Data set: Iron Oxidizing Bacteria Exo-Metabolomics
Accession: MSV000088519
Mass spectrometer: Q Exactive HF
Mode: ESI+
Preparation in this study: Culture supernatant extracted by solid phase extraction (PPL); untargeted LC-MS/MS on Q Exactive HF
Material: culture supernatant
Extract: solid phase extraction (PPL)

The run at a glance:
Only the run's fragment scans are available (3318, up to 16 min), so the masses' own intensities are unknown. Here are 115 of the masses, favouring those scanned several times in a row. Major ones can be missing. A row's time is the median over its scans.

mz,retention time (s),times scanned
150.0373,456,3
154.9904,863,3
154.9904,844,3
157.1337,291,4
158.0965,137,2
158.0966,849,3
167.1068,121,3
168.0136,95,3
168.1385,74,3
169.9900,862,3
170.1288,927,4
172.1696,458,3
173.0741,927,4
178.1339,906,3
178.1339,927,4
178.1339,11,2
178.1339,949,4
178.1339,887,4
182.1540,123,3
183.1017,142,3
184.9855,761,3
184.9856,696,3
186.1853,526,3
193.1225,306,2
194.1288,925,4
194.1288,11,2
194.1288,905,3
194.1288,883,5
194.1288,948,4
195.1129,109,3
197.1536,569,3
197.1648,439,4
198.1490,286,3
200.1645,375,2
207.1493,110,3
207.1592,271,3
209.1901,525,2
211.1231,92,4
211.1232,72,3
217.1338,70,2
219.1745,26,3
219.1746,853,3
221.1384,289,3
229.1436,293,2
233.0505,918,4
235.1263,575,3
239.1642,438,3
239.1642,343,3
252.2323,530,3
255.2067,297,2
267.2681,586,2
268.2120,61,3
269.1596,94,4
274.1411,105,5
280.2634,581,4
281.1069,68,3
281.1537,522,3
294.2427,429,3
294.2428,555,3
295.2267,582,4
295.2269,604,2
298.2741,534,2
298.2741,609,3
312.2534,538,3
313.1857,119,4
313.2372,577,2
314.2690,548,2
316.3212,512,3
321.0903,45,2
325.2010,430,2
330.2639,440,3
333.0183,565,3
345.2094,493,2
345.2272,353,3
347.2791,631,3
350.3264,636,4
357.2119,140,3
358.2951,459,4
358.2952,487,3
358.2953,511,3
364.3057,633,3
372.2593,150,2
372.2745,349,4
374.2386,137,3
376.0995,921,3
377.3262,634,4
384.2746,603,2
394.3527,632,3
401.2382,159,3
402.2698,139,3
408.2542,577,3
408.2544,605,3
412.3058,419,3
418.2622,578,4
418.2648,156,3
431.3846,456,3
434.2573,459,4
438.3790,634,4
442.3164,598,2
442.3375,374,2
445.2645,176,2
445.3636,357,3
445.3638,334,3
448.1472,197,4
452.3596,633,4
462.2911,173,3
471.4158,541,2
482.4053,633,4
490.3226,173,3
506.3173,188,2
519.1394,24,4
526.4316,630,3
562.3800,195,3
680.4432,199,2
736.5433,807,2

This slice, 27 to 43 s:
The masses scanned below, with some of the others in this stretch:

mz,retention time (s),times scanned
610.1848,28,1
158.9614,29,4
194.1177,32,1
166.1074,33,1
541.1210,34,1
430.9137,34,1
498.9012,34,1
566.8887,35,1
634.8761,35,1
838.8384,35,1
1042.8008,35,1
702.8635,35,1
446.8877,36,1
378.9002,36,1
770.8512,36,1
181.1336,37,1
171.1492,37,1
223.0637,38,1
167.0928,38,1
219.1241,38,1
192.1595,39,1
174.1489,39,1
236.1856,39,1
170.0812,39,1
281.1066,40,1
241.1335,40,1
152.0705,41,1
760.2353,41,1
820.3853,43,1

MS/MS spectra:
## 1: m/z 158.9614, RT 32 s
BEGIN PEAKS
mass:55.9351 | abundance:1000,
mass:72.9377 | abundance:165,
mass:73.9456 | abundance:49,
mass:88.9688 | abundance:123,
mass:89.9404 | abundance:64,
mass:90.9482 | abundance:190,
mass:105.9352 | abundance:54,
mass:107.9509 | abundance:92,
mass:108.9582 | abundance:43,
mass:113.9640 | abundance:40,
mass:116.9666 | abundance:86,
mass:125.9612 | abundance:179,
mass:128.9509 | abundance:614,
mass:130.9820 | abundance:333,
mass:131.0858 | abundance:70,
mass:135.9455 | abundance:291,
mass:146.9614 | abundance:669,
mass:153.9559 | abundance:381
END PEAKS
Reads as salt cluster ion.

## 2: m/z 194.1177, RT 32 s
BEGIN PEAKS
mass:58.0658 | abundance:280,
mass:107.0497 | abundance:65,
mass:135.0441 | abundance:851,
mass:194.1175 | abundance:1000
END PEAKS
Tentatively (4-carboxyphenyl)methyl-trimethylazanium, C[N+](C)(C)Cc1ccc(C(=O)O)cc1 (C11H16NO2, [M]+).
Possible structures for C11H16NO2 [M]+ (probability): 58% (4-carboxyphenyl)methyl-trimethylazanium, C[N+](C)(C)Cc1ccc(C(=O)O)cc1; 6% (3-carboxyphenyl)methyl-trimethylazanium, C[N+](C)(C)Cc1cccc(C(=O)O)c1; 36% not listed
Fragment ions: 58.0658 C3H8N+; 107.0497 C7H7O+; 135.0441 C8H7O2+; 194.1175 C11H16NO2+ (precursor)

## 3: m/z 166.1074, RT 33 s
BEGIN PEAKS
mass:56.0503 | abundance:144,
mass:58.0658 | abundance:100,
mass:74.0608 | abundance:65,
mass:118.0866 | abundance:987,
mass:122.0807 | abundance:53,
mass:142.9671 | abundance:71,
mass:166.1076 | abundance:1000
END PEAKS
Composition C6H16NO4+; not identified further.
Possible structures for C6H15NO4 [M+H]+ (probability): 48% 2-hydroxy-N,N-bis(2-hydroxyethyl)ethanamine oxide, [O-][N+](CCO)(CCO)CCO; 52% not listed
Fragment ions: 56.0503 C3H6N+; 58.0658 C3H8N+; 74.0608 C3H8NO+; 118.0866 C5H12NO2+; 122.0807 C4H12NO3+; 166.1076 C6H16NO4+ (precursor)

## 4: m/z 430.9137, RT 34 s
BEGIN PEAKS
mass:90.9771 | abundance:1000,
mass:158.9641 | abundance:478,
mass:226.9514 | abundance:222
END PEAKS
Reads as salt cluster ion.

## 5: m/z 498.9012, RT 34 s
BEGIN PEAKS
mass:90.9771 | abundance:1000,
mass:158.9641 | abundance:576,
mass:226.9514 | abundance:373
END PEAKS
Reads as salt cluster ion.

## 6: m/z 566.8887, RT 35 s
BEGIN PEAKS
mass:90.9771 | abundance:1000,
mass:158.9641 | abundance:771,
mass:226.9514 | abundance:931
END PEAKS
Reads as salt cluster ion.

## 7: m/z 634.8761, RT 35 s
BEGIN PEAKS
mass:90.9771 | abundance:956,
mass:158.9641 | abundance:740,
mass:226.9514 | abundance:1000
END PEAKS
Reads as salt cluster ion.

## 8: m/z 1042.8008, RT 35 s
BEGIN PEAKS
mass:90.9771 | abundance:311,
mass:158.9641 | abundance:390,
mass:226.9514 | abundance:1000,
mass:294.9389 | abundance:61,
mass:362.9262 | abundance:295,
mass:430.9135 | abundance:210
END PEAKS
Reads as salt cluster ion.

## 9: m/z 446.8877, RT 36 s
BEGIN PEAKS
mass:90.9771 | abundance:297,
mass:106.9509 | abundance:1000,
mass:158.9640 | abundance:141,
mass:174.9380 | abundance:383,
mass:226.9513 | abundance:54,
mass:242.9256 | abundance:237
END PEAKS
Reads as inorganic or metal-containing ion.

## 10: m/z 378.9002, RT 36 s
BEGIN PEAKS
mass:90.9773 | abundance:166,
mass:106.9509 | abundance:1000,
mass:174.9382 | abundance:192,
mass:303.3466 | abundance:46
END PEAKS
Reads as inorganic or metal-containing ion.

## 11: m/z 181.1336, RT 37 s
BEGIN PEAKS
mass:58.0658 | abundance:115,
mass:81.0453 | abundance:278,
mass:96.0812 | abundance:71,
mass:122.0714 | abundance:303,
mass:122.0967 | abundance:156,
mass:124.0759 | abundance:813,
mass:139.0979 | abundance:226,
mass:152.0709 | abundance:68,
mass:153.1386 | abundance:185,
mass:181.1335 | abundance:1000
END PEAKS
Likely formula C10H16N2O ([M+H]+, ion C10H17N2O+).
Fragment ions: 58.0658 C3H8N+; 81.0453 C4H5N2+; 96.0812 C6H10N+; 122.0967 C8H12N+; 124.0759 C7H10NO+; 153.1386 C9H17N2+; 181.1335 C10H17N2O+ (precursor)

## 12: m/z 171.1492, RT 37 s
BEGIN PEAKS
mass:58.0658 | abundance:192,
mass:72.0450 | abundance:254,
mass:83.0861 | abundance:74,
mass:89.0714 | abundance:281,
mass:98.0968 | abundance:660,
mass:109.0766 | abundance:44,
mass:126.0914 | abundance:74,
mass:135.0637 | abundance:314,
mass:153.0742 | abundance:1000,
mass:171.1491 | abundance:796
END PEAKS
Composition C9H19N2O+; not identified further.
Possible structures (probability): 8% CC1(C)CC(=NO)CC(C)(C)N1 as [M+H]+; 7% 6-amino-N-(3-hydroxypropyl)hexanamide, NCCCCCC(=O)NCCCO as [M+H-H2O]+; 5% 6-amino-N-cyclopropylhexanamide, NCCCCCC(=O)NC1CC1 as [M+H]+; 80% not listed
Fragment ions: 58.0658 C3H8N+; 72.0450 C3H6NO+; 83.0861 C6H11+; 89.0714 C3H9N2O+; 98.0968 C6H12N+; 109.0766 C6H9N2+; 126.0914 C7H12NO+; 171.1491 C9H19N2O+ (precursor)

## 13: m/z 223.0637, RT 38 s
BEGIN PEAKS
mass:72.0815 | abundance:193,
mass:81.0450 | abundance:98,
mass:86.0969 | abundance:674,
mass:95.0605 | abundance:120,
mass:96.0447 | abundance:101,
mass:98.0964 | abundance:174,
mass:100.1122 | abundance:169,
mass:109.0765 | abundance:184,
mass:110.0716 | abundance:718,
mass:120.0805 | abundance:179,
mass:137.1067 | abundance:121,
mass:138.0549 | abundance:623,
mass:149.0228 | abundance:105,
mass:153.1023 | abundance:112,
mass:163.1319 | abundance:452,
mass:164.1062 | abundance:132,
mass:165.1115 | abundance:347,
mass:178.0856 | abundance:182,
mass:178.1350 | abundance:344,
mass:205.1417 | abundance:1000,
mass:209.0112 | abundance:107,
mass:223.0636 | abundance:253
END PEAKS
Low-mass fragments fit 110.0716 C5H8N3+, 109.0765 C6H9N2+, 96.0447 C5H6NO+, 95.0605 C5H7N2+, 81.0450 C4H5N2+.

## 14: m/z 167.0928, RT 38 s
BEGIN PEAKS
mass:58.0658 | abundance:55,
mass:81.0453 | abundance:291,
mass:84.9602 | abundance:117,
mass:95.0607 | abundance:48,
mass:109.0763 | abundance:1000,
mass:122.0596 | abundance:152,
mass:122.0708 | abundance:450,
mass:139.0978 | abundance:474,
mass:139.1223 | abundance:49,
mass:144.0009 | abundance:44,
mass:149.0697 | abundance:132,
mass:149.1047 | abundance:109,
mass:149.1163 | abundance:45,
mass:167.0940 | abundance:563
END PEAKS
Likely formula C7H10N4O ([M+H]+, ion C7H11N4O+).
Possible structures for C7H10N4O [M+H]+ (probability): 15% 4-amino-5-formamidomethyl-2-methylpyrimidine, Cc1ncc(CNC=O)c(N)n1; 85% not listed
Fragment ions: 58.0658 C3H8N+; 81.0453 C4H5N2+; 95.0607 C5H7N2+; 109.0763 C6H9N2+; 122.0708 C6H8N3+; 139.0978 C6H11N4+; 167.0940 C7H11N4O+ (precursor)

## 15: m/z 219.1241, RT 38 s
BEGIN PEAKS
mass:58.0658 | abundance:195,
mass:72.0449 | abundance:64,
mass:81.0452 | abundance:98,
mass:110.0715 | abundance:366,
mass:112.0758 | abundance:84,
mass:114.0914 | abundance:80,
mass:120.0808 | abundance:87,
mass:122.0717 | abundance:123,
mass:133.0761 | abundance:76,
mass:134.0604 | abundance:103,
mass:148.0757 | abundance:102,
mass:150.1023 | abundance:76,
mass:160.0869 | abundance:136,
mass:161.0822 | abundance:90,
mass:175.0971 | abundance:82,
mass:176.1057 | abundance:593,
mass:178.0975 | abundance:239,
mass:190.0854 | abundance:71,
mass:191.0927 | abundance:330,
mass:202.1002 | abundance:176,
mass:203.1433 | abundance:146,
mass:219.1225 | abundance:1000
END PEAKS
Losses from the precursor: C2H4 to 191.0927. Low-mass fragments fit 148.0757 C9H10NO+, 133.0761 C8H9N2+, 122.0717 C6H8N3+, 120.0808 C8H10N+, 114.0914 C6H12NO+, 112.0758 C6H10NO+, 110.0715 C5H8N3+, 81.0452 C4H5N2+, 72.0449 C3H6NO+.

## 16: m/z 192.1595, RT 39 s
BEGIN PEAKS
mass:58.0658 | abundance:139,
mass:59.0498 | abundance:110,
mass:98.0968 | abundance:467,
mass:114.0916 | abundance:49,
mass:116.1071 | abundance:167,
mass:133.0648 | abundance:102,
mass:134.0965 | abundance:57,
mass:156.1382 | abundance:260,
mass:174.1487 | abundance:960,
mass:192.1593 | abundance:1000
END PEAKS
[M+H]+, C9H21NO3, CC(O)CN(CC(C)O)CC(C)O, Triisopropanolamine [level 2].
Fragment ions: 59.0498 C3H7O+; 98.0968 C6H12N+; 114.0916 C6H12NO+; 116.1071 C6H14NO+; 156.1382 C9H18NO+; 174.1487 C9H20NO2+; 192.1593 C9H22NO3+ (precursor)

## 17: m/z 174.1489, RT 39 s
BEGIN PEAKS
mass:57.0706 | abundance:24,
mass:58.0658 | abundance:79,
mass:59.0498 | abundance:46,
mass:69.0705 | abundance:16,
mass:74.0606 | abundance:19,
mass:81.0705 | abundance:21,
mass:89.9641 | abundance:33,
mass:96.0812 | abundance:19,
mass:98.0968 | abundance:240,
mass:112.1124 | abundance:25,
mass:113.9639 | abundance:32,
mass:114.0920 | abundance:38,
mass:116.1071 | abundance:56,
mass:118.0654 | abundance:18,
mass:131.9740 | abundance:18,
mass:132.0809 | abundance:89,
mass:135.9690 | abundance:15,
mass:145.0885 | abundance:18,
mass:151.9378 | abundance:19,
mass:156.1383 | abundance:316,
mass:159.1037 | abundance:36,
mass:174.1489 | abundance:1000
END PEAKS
Elutes with scan 16, and together they fit one molecule, C9H21NO3, as [M+H]+ there and [M+H-H2O]+ here. That would make the ion C9H20NO2+.
Fragment ions: 57.0706 C4H9+; 58.0658 C3H8N+; 59.0498 C3H7O+; 69.0705 C5H9+; 74.0606 C3H8NO+; 81.0705 C6H9+; 96.0812 C6H10N+; 98.0968 C6H12N+; 112.1124 C7H14N+; 114.0920 C6H12NO+; 116.1071 C6H14NO+; 156.1383 C9H18NO+; 174.1489 C9H20NO2+ (precursor)

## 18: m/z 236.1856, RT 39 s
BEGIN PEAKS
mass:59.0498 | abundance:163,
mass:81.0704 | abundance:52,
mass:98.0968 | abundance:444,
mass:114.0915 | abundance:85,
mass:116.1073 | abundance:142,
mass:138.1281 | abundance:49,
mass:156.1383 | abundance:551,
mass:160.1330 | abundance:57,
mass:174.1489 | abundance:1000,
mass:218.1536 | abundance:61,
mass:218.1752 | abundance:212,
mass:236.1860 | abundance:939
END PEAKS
Likely formula C11H25NO4 ([M+H]+, ion C11H26NO4+).
Possible structures for C11H25NO4 [M+H]+ (probability): 38% CC(O)CN(CC(C)O)CC(C)OCCO; 62% not listed
Fragment ions: 59.0498 C3H7O+; 81.0704 C6H9+; 98.0968 C6H12N+; 114.0915 C6H12NO+; 116.1073 C6H14NO+; 138.1281 C9H16N+; 156.1383 C9H18NO+; 160.1330 C8H18NO2+; 174.1489 C9H20NO2+; 218.1752 C11H24NO3+; 236.1860 C11H26NO4+ (precursor)

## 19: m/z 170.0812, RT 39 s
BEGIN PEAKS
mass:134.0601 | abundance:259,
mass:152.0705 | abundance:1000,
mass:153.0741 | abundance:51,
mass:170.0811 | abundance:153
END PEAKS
[M+H]+ of C8H11NO3, probably pyridoxine, Cc1ncc(CO)c(CO)c1O. Class: Pyridines and derivatives.
Possible structures for C8H11NO3 [M+H]+ (probability): 78% pyridoxine, Cc1ncc(CO)c(CO)c1O; 22% not listed
Fragment ions: 134.0601 C8H8NO+; 152.0705 C8H10NO2+; 170.0811 C8H12NO3+ (precursor)

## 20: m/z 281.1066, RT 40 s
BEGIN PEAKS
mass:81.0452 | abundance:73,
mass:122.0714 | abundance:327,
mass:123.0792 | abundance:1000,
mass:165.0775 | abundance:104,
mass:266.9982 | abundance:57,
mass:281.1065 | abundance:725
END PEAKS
Tentatively Cc1ncc(Cn2c(C)c(CCO)sc2=O)c(N)n1 (C12H16N4O2S, [M+H]+).
Possible structures for C12H16N4O2S [M+H]+ (probability): 65% Cc1ncc(Cn2c(C)c(CCO)sc2=O)c(N)n1; 35% not listed
Fragment ions: 81.0452 C4H5N2+; 122.0714 C6H8N3+; 123.0792 C6H9N3+•; 165.0775 C7H9N4O+; 281.1065 C12H17N4O2S+ (precursor)

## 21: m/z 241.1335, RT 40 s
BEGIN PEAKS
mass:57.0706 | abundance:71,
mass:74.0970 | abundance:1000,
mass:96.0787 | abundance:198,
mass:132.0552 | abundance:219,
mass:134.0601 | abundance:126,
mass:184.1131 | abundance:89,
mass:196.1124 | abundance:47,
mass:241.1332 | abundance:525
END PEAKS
Best ion formula, uncertain: C15H17N2O+.

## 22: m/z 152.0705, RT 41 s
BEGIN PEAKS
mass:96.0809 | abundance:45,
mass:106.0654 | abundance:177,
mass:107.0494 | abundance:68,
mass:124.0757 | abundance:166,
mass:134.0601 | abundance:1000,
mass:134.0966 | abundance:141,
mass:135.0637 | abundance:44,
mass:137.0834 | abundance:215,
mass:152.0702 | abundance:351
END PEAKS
Comes out with scan 19, and the two masses fit one molecule, C8H11NO3, as [M+H]+ there and [M+H-H2O]+ here. That would make the ion C8H10NO2+.
Fragment ions: 96.0809 C6H10N+; 106.0654 C7H8N+; 107.0494 C7H7O+; 124.0757 C7H10NO+; 134.0601 C8H8NO+; 152.0702 C8H10NO2+ (precursor)

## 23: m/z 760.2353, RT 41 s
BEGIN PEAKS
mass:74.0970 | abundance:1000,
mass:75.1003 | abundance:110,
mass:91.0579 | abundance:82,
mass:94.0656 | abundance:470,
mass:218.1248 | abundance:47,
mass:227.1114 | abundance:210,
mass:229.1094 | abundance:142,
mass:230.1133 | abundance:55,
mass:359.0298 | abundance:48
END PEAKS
Low-mass fragments fit 94.0656 C6H8N+, 74.0970 C4H12N+.

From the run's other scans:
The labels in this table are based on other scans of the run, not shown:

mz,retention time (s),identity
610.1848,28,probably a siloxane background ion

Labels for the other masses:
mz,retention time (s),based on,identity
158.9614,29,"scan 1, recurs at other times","probably a salt cluster ion (perhaps background, or a peak's tail)"
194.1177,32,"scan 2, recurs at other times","tentatively (4-carboxyphenyl)methyl-trimethylazanium, C11H16NO2 [M]+, usually a lab contaminant (perhaps background, or a peak's tail)"
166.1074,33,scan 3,C6H16NO4+
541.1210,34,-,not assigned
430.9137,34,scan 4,probably a salt cluster ion
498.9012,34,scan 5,probably a salt cluster ion
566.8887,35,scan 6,probably a salt cluster ion
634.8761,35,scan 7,probably a salt cluster ion
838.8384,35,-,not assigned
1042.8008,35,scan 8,probably a salt cluster ion
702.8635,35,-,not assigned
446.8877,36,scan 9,probably an inorganic or metal-containing ion
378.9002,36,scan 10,probably an inorganic or metal-containing ion
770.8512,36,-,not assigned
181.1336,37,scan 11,probably C10H16N2O [M+H]+
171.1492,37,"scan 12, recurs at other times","C9H19N2O+ (perhaps background, or a peak's tail)"
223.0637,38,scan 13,not assigned
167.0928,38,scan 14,probably C7H10N4O [M+H]+
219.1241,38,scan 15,not assigned
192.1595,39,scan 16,"putatively Triisopropanolamine, C9H21NO3 [M+H]+, usually a lab contaminant"
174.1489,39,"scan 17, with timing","probably [M+H-H2O]+ of the molecule that gives 192.1595 (putatively Triisopropanolamine), usually a lab contaminant"
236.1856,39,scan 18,probably C11H25NO4 [M+H]+
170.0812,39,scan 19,"likely pyridoxine, C8H11NO3 [M+H]+"
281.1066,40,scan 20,"tentatively Cc1ncc(Cn2c(C)c(CCO)sc2=O)c(N)n1, C12H16N4O2S [M+H]+"
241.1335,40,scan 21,tentatively C15H17N2O+
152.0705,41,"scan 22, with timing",probably [M+H-H2O]+ of the molecule that gives 170.0812 (likely pyridoxine)
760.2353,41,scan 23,not assigned
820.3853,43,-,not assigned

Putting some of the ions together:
- At 39 s, 2 masses probably come from one molecule, putatively Triisopropanolamine (C9H21NO3), usually a lab contaminant: 192.1595 [M+H]+ and 174.1489 [M+H-H2O]+.
- At 39 s, 2 masses probably come from one molecule, likely pyridoxine (C8H11NO3): 170.0812 [M+H]+ and 152.0705 [M+H-H2O]+.